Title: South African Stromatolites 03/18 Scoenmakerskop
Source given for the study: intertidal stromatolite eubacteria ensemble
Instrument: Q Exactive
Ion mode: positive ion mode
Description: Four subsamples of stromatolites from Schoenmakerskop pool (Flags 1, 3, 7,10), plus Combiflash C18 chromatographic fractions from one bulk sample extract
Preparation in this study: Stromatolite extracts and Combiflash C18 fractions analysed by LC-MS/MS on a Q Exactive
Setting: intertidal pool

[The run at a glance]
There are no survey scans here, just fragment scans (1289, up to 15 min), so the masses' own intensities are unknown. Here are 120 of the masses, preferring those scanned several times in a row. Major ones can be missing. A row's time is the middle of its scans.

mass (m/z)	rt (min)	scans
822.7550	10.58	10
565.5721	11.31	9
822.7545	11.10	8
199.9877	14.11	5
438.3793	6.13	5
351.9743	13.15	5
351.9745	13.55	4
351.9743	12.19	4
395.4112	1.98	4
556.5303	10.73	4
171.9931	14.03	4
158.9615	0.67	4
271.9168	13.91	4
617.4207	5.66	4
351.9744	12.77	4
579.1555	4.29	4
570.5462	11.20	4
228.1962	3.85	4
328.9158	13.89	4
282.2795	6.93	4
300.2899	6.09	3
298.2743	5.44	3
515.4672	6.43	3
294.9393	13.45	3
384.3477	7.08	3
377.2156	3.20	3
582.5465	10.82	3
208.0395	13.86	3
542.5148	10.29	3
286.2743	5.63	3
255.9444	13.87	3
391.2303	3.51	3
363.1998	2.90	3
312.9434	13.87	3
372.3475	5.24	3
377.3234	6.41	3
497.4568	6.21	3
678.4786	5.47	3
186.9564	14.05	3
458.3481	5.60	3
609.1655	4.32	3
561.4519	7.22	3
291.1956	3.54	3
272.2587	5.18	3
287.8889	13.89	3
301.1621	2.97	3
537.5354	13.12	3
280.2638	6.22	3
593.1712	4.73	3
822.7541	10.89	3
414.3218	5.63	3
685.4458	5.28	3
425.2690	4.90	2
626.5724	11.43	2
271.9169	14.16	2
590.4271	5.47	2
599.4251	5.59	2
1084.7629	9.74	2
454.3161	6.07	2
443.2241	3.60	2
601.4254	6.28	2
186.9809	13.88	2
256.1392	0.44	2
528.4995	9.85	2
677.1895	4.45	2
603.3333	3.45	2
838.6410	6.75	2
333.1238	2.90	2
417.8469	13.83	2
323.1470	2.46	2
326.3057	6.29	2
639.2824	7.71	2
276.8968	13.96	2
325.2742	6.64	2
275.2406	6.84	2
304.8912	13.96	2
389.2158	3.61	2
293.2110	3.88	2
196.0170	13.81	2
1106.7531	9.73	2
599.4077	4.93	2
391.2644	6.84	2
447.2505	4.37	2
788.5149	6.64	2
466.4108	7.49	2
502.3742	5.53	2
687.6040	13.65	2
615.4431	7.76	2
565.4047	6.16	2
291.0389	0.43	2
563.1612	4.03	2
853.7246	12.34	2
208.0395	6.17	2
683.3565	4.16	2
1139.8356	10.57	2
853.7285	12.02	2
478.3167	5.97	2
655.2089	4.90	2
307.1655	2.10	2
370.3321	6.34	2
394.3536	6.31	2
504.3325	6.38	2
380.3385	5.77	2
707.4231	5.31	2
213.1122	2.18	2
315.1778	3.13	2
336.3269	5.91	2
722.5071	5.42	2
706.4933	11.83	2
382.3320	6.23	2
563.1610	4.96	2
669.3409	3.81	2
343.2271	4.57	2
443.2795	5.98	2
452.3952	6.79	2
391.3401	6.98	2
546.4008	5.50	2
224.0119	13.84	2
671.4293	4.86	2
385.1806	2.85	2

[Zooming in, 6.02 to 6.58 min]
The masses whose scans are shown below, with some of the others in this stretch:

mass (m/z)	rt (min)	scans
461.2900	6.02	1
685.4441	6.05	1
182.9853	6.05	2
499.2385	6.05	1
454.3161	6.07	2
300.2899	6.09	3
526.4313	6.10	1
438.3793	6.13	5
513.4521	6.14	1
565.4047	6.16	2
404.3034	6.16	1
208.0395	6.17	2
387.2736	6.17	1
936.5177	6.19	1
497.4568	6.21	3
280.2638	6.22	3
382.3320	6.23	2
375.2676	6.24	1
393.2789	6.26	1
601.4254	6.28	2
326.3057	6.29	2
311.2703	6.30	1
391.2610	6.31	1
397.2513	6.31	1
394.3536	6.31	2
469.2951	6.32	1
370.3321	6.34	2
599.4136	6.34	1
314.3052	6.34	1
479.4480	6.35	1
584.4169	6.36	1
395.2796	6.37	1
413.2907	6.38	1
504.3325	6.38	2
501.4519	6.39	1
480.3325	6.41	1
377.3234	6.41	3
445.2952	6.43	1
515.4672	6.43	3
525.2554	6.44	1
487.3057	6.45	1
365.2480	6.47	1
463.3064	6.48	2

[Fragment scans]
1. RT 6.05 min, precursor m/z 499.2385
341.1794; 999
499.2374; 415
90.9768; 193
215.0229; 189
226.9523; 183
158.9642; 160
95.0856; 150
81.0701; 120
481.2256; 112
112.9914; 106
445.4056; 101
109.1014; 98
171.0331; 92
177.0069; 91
Small ions: 109.1014 C8H13+, 95.0856 C7H11+, 81.0701 C6H9+.

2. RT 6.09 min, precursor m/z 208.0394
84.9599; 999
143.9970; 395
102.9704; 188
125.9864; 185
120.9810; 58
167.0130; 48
Reads as calcium adduct ion (CaC7H10N3O2+).

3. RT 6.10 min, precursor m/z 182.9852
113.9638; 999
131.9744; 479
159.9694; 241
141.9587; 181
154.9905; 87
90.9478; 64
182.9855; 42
Likely inorganic or metal-containing ion.

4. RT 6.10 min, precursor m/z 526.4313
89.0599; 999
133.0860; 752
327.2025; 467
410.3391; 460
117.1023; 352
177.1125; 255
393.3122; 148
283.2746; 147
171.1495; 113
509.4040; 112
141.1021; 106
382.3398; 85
Likely formula C27H56O8 ([M+NH4]+, ion C27H60NO8+). Likely class: Organooxygen compounds.
Structure candidates for C27H56O8 [M+NH4]+, most likely first: CCCCCCCCCCCCCOCCOCCOCCOCCOCCOCCOCCO, p=0.19; CCCCCCCCCCCC(C)OCCOCCOCCOCCOCCOCCOCCO (in silico), p=0.10; not listed, p=0.71
Peaks: 327.2025 = C14H31O8+; 509.4040 = C27H57O8+ (loss of NH3)

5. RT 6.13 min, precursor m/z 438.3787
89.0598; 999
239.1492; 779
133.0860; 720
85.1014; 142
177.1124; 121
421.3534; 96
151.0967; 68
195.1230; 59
Likely formula C23H48O6 ([M+NH4]+, ion C23H52NO6+). Likely class: Organooxygen compounds.
Peaks: 85.1014 = C6H13+; 151.0967 = C6H15O4+; 195.1230 = C8H19O5+; 239.1492 = C10H23O6+; 421.3534 = C23H49O6+ (loss of NH3)

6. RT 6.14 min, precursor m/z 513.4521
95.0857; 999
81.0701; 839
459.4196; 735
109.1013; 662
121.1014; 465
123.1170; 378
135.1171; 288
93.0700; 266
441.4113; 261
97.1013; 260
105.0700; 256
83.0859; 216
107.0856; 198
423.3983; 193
Likely formula C31H60O5 ([M+H]+, ion C31H61O5+).
Peaks: 81.0701 = C6H9+; 83.0859 = C6H11+; 93.0700 = C7H9+; 95.0857 = C7H11+; 97.1013 = C7H13+; 105.0700 = C8H9+; 107.0856 = C8H11+; 109.1013 = C8H13+; 121.1014 = C9H13+; 123.1170 = C9H15+; 135.1171 = C10H15+; 423.3983 = C31H51+; 441.4113 = C31H53O+; 459.4196 = C31H55O2+ (loss of 3 H2O)

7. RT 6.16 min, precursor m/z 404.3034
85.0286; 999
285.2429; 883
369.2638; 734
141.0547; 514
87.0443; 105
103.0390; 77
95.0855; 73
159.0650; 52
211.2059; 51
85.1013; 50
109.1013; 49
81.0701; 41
Small ions: 141.0547 C7H9O3+, 103.0390 C4H7O3+, 95.0855 C7H11+, 87.0443 C4H7O2+, 85.1013 C6H13+, 85.0286 C4H5O2+.

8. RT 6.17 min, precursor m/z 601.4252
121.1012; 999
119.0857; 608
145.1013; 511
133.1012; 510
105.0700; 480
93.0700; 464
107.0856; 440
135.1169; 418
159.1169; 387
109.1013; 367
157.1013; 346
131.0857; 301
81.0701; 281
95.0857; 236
Ion formula C40H57O4+; adduct and structure open. Likely class: Prenol lipids.
Peaks: 81.0701 = C6H9+; 93.0700 = C7H9+; 95.0857 = C7H11+; 105.0700 = C8H9+; 107.0856 = C8H11+; 109.1013 = C8H13+; 119.0857 = C9H11+; 121.1012 = C9H13+; 131.0857 = C10H11+; 133.1012 = C10H13+; 135.1169 = C10H15+; 145.1013 = C11H13+; 157.1013 = C12H13+; 159.1169 = C12H15+

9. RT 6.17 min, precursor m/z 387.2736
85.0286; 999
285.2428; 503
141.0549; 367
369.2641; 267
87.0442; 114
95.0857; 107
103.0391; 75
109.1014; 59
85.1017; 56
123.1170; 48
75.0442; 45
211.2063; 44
Best ion formula, uncertain: C21H39O6+.
Peaks: 75.0442 = C3H7O2+; 85.0286 = C4H5O2+; 85.1017 = C6H13+; 87.0442 = C4H7O2+; 95.0857 = C7H11+; 103.0391 = C4H7O3+; 109.1014 = C8H13+; 123.1170 = C9H15+; 141.0549 = C7H9O3+; 211.2063 = C14H27O+; 285.2428 = C17H33O3+; 369.2641 = C21H37O5+ (loss of H2O)

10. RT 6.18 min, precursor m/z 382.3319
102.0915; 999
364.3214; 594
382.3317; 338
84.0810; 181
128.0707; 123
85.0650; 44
Likely formula C23H43NO3 ([M+H]+, ion C23H44NO3+). Likely class: Pyrrolidines.
Peaks: 84.0810 = C5H10N+; 85.0650 = C5H9O+; 102.0915 = C5H12NO+; 128.0707 = C6H10NO2+; 364.3214 = C23H42NO2+ (loss of H2O); 382.3317 = C23H44NO3+ (precursor)

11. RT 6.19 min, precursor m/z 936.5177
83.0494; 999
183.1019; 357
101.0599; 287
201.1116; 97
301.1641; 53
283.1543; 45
Small ions: 101.0599 C5H9O2+, 83.0494 C5H7O+.

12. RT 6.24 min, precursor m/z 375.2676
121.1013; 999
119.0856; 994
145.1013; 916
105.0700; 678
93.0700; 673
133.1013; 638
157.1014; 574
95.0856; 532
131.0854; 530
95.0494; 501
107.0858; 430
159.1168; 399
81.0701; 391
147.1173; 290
Best ion formula, uncertain: C27H35O+.
Structure candidates, most likely first: 3-hydroxy-10'-apo-alpha-carotenal, CC(C=CC=O)=CC=CC=C(C)C=CC=C(C)C=CC1C(C)=CC(O)CC1(C)C as [M+H-H2O]+, p=0.13; CC(C=CC=O)=CC=CC=C(C)C=CC=C(C)C=CC1C(C)=CC=CC1(C)C as [M+H]+ (in silico), p=0.09; not listed, p=0.78
Peaks: 81.0701 = C6H9+; 93.0700 = C7H9+; 95.0494 = C6H7O+; 95.0856 = C7H11+; 105.0700 = C8H9+; 107.0858 = C8H11+; 119.0856 = C9H11+; 121.1013 = C9H13+; 131.0854 = C10H11+; 133.1013 = C10H13+; 145.1013 = C11H13+; 147.1173 = C11H15+; 157.1014 = C12H13+; 159.1168 = C12H15+

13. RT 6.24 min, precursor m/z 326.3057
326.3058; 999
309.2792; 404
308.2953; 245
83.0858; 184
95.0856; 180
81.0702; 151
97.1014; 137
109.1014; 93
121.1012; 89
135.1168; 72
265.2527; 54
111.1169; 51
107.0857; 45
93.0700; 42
Tentatively the lipid NAE 18:1 (C20H39NO2, [M+H]+).
Peaks: 81.0702 = C6H9+; 83.0858 = C6H11+; 93.0700 = C7H9+; 95.0856 = C7H11+; 97.1014 = C7H13+; 107.0857 = C8H11+; 109.1014 = C8H13+; 111.1169 = C8H15+; 121.1012 = C9H13+; 135.1168 = C10H15+; 265.2527 = C18H33O+ (loss of C2H7NO); 308.2953 = C20H38NO+ (loss of H2O); 309.2792 = C20H37O2+ (loss of NH3); 326.3058 = C20H40NO2+ (precursor)

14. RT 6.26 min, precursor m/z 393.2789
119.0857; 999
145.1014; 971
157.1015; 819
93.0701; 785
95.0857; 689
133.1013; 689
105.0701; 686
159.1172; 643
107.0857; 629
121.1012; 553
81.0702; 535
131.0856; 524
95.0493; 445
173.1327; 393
Likely formula C27H36O2 ([M+H]+, ion C27H37O2+). Likely class: Prenol lipids.
Structure candidates for C27H36O2 [M+H]+, most likely first: 3-hydroxy-10'-apo-alpha-carotenal, CC(C=CC=O)=CC=CC=C(C)C=CC=C(C)C=CC1C(C)=CC(O)CC1(C)C, p=0.34; not listed, p=0.66
Peaks: 81.0702 = C6H9+; 93.0701 = C7H9+; 95.0493 = C6H7O+; 95.0857 = C7H11+; 105.0701 = C8H9+; 107.0857 = C8H11+; 119.0857 = C9H11+; 121.1012 = C9H13+; 131.0856 = C10H11+; 133.1013 = C10H13+; 145.1014 = C11H13+; 157.1015 = C12H13+; 159.1172 = C12H15+; 173.1327 = C13H17+

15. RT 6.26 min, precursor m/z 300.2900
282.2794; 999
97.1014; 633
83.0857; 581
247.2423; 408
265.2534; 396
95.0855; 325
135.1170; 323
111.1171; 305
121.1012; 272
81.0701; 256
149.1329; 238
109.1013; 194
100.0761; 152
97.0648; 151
Ion formula C18H38NO2+; adduct and structure open.
Peaks: 81.0701 = C6H9+; 83.0857 = C6H11+; 95.0855 = C7H11+; 97.0648 = C6H9O+; 97.1014 = C7H13+; 100.0761 = C5H10NO+; 109.1013 = C8H13+; 111.1171 = C8H15+; 121.1012 = C9H13+; 135.1170 = C10H15+; 149.1329 = C11H17+; 247.2423 = C18H31+ (loss of 2 H2O + NH3); 265.2534 = C18H33O+ (loss of H2O + NH3); 282.2794 = C18H36NO+ (loss of H2O)

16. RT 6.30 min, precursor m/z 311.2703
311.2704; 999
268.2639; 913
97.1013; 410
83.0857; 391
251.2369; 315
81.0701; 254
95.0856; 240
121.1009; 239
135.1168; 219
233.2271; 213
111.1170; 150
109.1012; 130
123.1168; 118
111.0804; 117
Best ion formula, uncertain: C18H35N2O2+.
Peaks: 81.0701 = C6H9+; 83.0857 = C6H11+; 95.0856 = C7H11+; 97.1013 = C7H13+; 109.1012 = C8H13+; 111.0804 = C7H11O+; 111.1170 = C8H15+; 121.1009 = C9H13+; 123.1168 = C9H15+; 135.1168 = C10H15+; 233.2271 = C17H29+ (loss of CH6N2O2); 251.2369 = C17H31O+ (loss of CH4N2O); 268.2639 = C17H34NO+ (loss of HNCO); 311.2704 = C18H35N2O2+ (precursor)

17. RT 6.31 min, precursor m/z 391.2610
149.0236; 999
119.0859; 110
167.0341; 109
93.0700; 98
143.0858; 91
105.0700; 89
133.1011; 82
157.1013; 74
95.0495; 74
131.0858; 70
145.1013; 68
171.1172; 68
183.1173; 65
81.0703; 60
Best ion formula, uncertain: C22H40KO3+. Another ion of the same compound would help confirm this.

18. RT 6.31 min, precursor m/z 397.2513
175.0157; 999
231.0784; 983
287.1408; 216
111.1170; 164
Best ion formula, uncertain: C27H34NaO+. Another ion of the same compound would help confirm this.
Peaks: 111.1170 = C8H15+; 231.0784 = C15H12NaO+; 287.1408 = C19H20NaO+

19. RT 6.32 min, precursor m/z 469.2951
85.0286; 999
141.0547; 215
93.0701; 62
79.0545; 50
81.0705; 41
Best ion formula, uncertain: C29H41O5+.
Peaks: 79.0545 = C6H7+; 81.0705 = C6H9+; 85.0286 = C4H5O2+; 93.0701 = C7H9+; 141.0547 = C7H9O3+

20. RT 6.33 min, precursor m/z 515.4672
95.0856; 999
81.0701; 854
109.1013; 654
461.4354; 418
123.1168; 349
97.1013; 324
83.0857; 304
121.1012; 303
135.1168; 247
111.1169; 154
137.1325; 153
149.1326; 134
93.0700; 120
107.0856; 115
Likely formula C31H62O5 ([M+H]+, ion C31H63O5+).
Structure candidates for C31H62O5 [M+H]+, most likely first: 2-[2,2,3,3-tetrakis(2-hydroxyethyl)cyclohenicosyl]ethanol, OCCC1CCCCCCCCCCCCCCCCCCC(CCO)(CCO)C1(CCO)CCO, p=0.12; [2,2,3,3-tetrakis(hydroxymethyl)cyclohexacosyl]methanol, OCC1CCCCCCCCCCCCCCCCCCCCCCCC(CO)(CO)C1(CO)CO, p=0.06; not listed, p=0.82
Peaks: 81.0701 = C6H9+; 83.0857 = C6H11+; 93.0700 = C7H9+; 95.0856 = C7H11+; 97.1013 = C7H13+; 107.0856 = C8H11+; 109.1013 = C8H13+; 111.1169 = C8H15+; 121.1012 = C9H13+; 123.1168 = C9H15+; 135.1168 = C10H15+; 137.1325 = C10H17+; 149.1326 = C11H17+; 461.4354 = C31H57O2+ (loss of 3 H2O)

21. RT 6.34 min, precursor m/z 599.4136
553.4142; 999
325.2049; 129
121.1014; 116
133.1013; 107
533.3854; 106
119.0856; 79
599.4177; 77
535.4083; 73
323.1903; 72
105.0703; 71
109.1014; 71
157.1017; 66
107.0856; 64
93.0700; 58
Small ions: 157.1017 C12H13+, 133.1013 C10H13+, 121.1014 C9H13+, 119.0856 C9H11+, 109.1014 C8H13+, 107.0856 C8H11+, 105.0703 C8H9+, 93.0700 C7H9+.

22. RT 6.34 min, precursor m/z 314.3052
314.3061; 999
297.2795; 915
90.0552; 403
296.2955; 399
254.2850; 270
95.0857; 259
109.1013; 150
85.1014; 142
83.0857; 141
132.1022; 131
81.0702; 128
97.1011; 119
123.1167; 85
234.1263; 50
[M+H]+ of C19H39NO2. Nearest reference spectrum Heptadecanoyl Ethanolamide, CCCCCCCCCCCCCCCCC(=O)NCCO; the fit is partial, so an isomer is as likely. In shorthand, NAE 17:0. Chain isomers are possible. Class: Organic nitrogen compounds > Organonitrogen compounds.
Peaks: 81.0702 = C6H9+; 83.0857 = C6H11+; 85.1014 = C6H13+; 95.0857 = C7H11+; 97.1011 = C7H13+; 109.1013 = C8H13+; 123.1167 = C9H15+; 296.2955 = C19H38NO+ (loss of H2O); 297.2795 = C19H37O2+ (loss of NH3); 314.3061 = C19H40NO2+ (precursor)

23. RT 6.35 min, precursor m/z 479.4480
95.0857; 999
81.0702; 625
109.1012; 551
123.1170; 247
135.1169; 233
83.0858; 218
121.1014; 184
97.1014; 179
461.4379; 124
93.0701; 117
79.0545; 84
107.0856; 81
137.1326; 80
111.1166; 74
Ion formula C31H59O3+; adduct and structure open.
Peaks: 79.0545 = C6H7+; 81.0702 = C6H9+; 83.0858 = C6H11+; 93.0701 = C7H9+; 95.0857 = C7H11+; 97.1014 = C7H13+; 107.0856 = C8H11+; 109.1012 = C8H13+; 111.1166 = C8H15+; 121.1014 = C9H13+; 123.1170 = C9H15+; 135.1169 = C10H15+; 137.1326 = C10H17+; 461.4379 = C31H57O2+ (loss of H2O)

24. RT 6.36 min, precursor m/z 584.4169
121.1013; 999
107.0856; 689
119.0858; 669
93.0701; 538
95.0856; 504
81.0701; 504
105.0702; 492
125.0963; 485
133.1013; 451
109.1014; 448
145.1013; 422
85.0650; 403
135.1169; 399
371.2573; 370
Formula candidates: C32H58NO8+, score 0.77. If C32H58NO8+: assigned product ions: 145.1013 C11H13+, 135.1169 C10H15+, 133.1013 C10H13+, 125.0963 C8H13O+, 121.1013 C9H13+, 119.0858 C9H11+, 109.1014 C8H13+, 107.0856 C8H11+, 105.0702 C8H9+, 95.0856 C7H11+, 93.0701 C7H9+, 85.0650 C5H9O+, 81.0701 C6H9+.

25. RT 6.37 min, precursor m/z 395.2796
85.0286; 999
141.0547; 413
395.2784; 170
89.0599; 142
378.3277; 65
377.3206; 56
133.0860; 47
Ion formula C23H39O5+; adduct and structure open.
Peaks: 85.0286 = C4H5O2+; 141.0547 = C7H9O3+; 395.2784 = C23H39O5+ (precursor)

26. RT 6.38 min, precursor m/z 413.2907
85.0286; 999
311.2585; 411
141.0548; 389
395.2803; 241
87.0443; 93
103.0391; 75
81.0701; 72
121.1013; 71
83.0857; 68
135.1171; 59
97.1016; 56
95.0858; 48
Best ion formula, uncertain: C23H41O6+.
Peaks: 81.0701 = C6H9+; 83.0857 = C6H11+; 85.0286 = C4H5O2+; 87.0443 = C4H7O2+; 95.0858 = C7H11+; 97.1016 = C7H13+; 103.0391 = C4H7O3+; 121.1013 = C9H13+; 135.1171 = C10H15+; 141.0548 = C7H9O3+; 311.2585 = C19H35O3+; 395.2803 = C23H39O5+ (loss of H2O)

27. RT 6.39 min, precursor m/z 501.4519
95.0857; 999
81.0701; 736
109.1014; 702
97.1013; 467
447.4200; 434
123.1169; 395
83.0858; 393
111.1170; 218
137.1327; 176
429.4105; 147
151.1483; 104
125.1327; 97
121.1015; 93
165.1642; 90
Likely formula C30H60O5 ([M+H]+, ion C30H61O5+).
Structure candidates for C30H60O5 [M+H]+, most likely first: 15,28,30-trihydroxytriacontanoic acid, O=C(O)CCCCCCCCCCCCCC(O)CCCCCCCCCCCCC(O)CCO, p=0.06; 2-[2,2,3,3-tetrakis(2-hydroxyethyl)cycloicosyl]ethanol, OCCC1CCCCCCCCCCCCCCCCCC(CCO)(CCO)C1(CCO)CCO, p=0.04; not listed, p=0.90
Peaks: 81.0701 = C6H9+; 83.0858 = C6H11+; 95.0857 = C7H11+; 97.1013 = C7H13+; 109.1014 = C8H13+; 111.1170 = C8H15+; 121.1015 = C9H13+; 123.1169 = C9H15+; 125.1327 = C9H17+; 137.1327 = C10H17+; 151.1483 = C11H19+; 165.1642 = C12H21+; 429.4105 = C30H53O+; 447.4200 = C30H55O2+ (loss of 3 H2O)

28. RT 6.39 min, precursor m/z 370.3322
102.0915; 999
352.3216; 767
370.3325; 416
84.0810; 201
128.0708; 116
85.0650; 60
Likely formula C22H43NO3 ([M+H]+, ion C22H44NO3+).
Peaks: 84.0810 = C5H10N+; 85.0650 = C5H9O+; 102.0915 = C5H12NO+; 128.0708 = C6H10NO2+; 352.3216 = C22H42NO2+ (loss of H2O); 370.3325 = C22H44NO3+ (precursor)

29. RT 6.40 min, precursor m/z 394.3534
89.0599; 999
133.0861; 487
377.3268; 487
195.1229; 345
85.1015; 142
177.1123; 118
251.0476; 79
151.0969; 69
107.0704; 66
Likely formula C21H44O5 ([M+NH4]+, ion C21H48NO5+). Likely class: Organooxygen compounds.
Structure candidates for C21H44O5 [M+NH4]+, most likely first: 2-[2-[2-(2-tridecoxyethoxy)ethoxy]ethoxy]ethanol, CCCCCCCCCCCCCOCCOCCOCCOCCO, p=0.39; 2-[2-[2-[2-(11-methyldodecoxy)ethoxy]ethoxy]ethoxy]ethanol, CC(C)CCCCCCCCCCOCCOCCOCCOCCO, p=0.11; CCCCCCCCCC(C)CCOCCOCCOCCOCCO (in silico), p=0.03; not listed, p=0.47
Peaks: 85.1015 = C6H13+; 107.0704 = C4H11O3+; 151.0969 = C6H15O4+; 195.1229 = C8H19O5+; 377.3268 = C21H45O5+ (loss of NH3)

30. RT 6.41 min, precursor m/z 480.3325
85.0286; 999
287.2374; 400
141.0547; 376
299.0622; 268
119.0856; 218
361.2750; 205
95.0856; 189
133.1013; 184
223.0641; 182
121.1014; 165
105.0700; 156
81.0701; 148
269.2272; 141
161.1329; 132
Likely formula C27H42O6 ([M+NH4]+, ion C27H46NO6+).
Structure candidates for C27H42O6 [M+NH4]+, most likely first: C=C(COCC(O)COC(=O)CCCC=CCC=CCC=CCC=CCCCCC)C(=O)O, p=0.18; not listed, p=0.82
Peaks: 81.0701 = C6H9+; 85.0286 = C4H5O2+; 95.0856 = C7H11+; 105.0700 = C8H9+; 119.0856 = C9H11+; 121.1014 = C9H13+; 133.1013 = C10H13+; 141.0547 = C7H9O3+; 161.1329 = C12H17+; 269.2272 = C20H29+; 287.2374 = C20H31O+; 361.2750 = C23H37O3+

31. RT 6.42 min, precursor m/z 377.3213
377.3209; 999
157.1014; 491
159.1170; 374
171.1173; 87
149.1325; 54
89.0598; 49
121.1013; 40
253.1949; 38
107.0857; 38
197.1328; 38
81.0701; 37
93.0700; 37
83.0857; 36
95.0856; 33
Ion formula C28H41+; adduct and structure open.
Structure candidates for C28H44O2 [M+H-2H2O]+, most likely first: CC1=C(C=CC2=CCCC3(C)C2CCC3C(C)C=CC(C)C(C)C)CC(O)CC1O, p=0.06; CC(C)C(C)C=CC(C)C1CCC2C3=C(CCC21C)C1(C)CCC(O)CC1(O)C=C3 (in silico), p=0.05; not listed, p=0.89
Peaks: 81.0701 = C6H9+; 83.0857 = C6H11+; 93.0700 = C7H9+; 95.0856 = C7H11+; 107.0857 = C8H11+; 121.1013 = C9H13+; 149.1325 = C11H17+; 157.1014 = C12H13+; 159.1170 = C12H15+; 171.1173 = C13H15+; 197.1328 = C15H17+; 253.1949 = C19H25+; 377.3209 = C28H41+ (precursor)

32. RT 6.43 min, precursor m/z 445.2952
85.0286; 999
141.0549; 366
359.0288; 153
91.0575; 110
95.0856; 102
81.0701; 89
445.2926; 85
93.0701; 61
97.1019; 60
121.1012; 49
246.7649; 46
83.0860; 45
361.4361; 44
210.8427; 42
Elutes with scan 30, and together they fit one molecule, C27H42O6, as [M+NH4]+ there and [M+H-H2O]+ here. The ion is then C27H41O5+.
Peaks: 81.0701 = C6H9+; 83.0860 = C6H11+; 85.0286 = C4H5O2+; 93.0701 = C7H9+; 95.0856 = C7H11+; 97.1019 = C7H13+; 121.1012 = C9H13+; 141.0549 = C7H9O3+; 445.2926 = C27H41O5+ (precursor)

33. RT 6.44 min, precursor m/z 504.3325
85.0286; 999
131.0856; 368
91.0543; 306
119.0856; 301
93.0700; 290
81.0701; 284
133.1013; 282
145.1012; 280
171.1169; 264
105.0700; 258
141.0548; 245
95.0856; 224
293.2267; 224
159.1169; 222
Ion formula C29H46NO6+; adduct and structure open.
Peaks: 81.0701 = C6H9+; 85.0286 = C4H5O2+; 91.0543 = C7H7+; 93.0700 = C7H9+; 95.0856 = C7H11+; 105.0700 = C8H9+; 119.0856 = C9H11+; 131.0856 = C10H11+; 133.1013 = C10H13+; 141.0548 = C7H9O3+; 145.1012 = C11H13+; 159.1169 = C12H15+; 171.1169 = C13H15+; 293.2267 = C22H29+

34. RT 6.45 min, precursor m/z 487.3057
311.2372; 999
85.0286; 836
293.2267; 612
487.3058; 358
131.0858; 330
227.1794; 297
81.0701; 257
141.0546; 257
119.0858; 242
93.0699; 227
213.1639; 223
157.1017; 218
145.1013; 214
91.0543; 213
Ion formula C29H43O6+; adduct and structure open.
Peaks: 81.0701 = C6H9+; 85.0286 = C4H5O2+; 91.0543 = C7H7+; 93.0699 = C7H9+; 119.0858 = C9H11+; 131.0858 = C10H11+; 141.0546 = C7H9O3+; 145.1013 = C11H13+; 157.1017 = C12H13+; 213.1639 = C16H21+; 227.1794 = C17H23+; 293.2267 = C22H29+; 311.2372 = C22H31O+; 487.3058 = C29H43O6+ (precursor)

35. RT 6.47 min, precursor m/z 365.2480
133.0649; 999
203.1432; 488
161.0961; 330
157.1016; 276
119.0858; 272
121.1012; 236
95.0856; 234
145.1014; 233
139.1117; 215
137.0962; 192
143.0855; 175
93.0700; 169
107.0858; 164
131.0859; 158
Likely formula C25H32O2 ([M+H]+, ion C25H33O2+). Likely class: Prenol lipids.
Structure candidates for C25H32O2 [M+H]+, most likely first: CC(C=O)=CC=CC=C(C)C=CC=C(C)C=CC1=C(C)C(=O)CCC1(C)C (in silico), p=0.09; CC(C=CC1=C(O)CCCC1(C)C)=CC=CC(C)=Cc1ccc(O)c(C)c1, p=0.04; not listed, p=0.87
Peaks: 93.0700 = C7H9+; 95.0856 = C7H11+; 107.0858 = C8H11+; 119.0858 = C9H11+; 121.1012 = C9H13+; 131.0859 = C10H11+; 133.0649 = C9H9O+; 137.0962 = C9H13O+; 139.1117 = C9H15O+; 143.0855 = C11H11+; 145.1014 = C11H13+; 157.1016 = C12H13+; 161.0961 = C11H13O+; 203.1432 = C14H19O+

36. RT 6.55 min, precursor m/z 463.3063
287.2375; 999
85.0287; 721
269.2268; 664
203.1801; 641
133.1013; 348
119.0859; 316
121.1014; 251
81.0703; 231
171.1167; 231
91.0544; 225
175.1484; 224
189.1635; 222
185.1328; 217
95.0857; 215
Elutes with scan 30, and together they fit one molecule, C27H42O6, as [M+NH4]+ there and [M+H]+ here. The ion is then C27H43O6+.
Structure candidates for C27H42O6 [M+H]+, most likely first: C=C(COCC(O)COC(=O)CCCC=CCC=CCC=CCC=CCCCCC)C(=O)O, p=0.31; not listed, p=0.69
Peaks: 81.0703 = C6H9+; 85.0287 = C4H5O2+; 91.0544 = C7H7+; 95.0857 = C7H11+; 119.0859 = C9H11+; 121.1014 = C9H13+; 133.1013 = C10H13+; 171.1167 = C13H15+; 175.1484 = C13H19+; 185.1328 = C14H17+; 189.1635 = C14H21+; 203.1801 = C15H23+; 269.2268 = C20H29+; 287.2375 = C20H31O+

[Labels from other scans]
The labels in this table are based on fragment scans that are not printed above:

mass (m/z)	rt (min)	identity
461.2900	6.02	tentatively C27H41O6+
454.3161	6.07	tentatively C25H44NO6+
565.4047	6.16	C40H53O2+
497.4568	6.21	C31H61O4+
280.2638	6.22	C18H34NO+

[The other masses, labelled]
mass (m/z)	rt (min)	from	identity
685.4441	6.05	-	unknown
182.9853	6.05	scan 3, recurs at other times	probably an inorganic or metal-containing ion (perhaps background, or a peak's tail)
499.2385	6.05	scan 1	unknown
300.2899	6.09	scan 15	C18H38NO2+
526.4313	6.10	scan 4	probably C27H56O8 [M+NH4]+
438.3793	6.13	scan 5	probably C23H48O6 [M+NH4]+
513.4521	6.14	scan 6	probably C31H60O5 [M+H]+
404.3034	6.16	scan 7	unknown
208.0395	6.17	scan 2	probably a calcium adduct ion
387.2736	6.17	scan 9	tentatively C21H39O6+
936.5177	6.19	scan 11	unknown
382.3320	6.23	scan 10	probably C23H43NO3 [M+H]+
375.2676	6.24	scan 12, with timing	probably [M+H-H2O]+ of the molecule that gives 393.2789 (C27H36O2)
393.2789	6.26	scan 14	probably C27H36O2 [M+H]+
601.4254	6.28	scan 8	C40H57O4+
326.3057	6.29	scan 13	tentatively NAE 18:1, C20H39NO2 [M+H]+
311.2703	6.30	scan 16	tentatively C18H35N2O2+
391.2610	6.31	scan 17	tentatively C22H40KO3+
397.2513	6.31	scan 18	tentatively C27H34NaO+
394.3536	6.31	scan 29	probably C21H44O5 [M+NH4]+
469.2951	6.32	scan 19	tentatively C29H41O5+
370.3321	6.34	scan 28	probably C22H43NO3 [M+H]+
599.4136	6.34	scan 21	unknown
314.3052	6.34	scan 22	tentatively Heptadecanoyl Ethanolamide or an isomer, C19H39NO2 [M+H]+
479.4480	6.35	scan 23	C31H59O3+
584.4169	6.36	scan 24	unknown
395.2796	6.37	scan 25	C23H39O5+
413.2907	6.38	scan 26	tentatively C23H41O6+
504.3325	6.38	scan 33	C29H46NO6+
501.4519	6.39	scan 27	probably C30H60O5 [M+H]+
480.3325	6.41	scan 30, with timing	probably [M+NH4]+ of the molecule that gives 463.3064 (C27H42O6)
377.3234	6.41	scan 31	C28H41+
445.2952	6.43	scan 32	C27H41O5+
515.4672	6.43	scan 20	probably C31H62O5 [M+H]+
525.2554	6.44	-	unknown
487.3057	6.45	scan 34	C29H43O6+
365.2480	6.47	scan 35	probably C25H32O2 [M+H]+
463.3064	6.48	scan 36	probably C27H42O6 [M+H]+

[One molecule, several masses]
- At 6.26 min, 2 masses probably come from one molecule, C27H36O2: 393.2789 [M+H]+ and 375.2676 [M+H-H2O]+.
- At 6.48 min, 2 masses probably come from one molecule, C27H42O6: 463.3064 [M+H]+ and 480.3325 [M+NH4]+.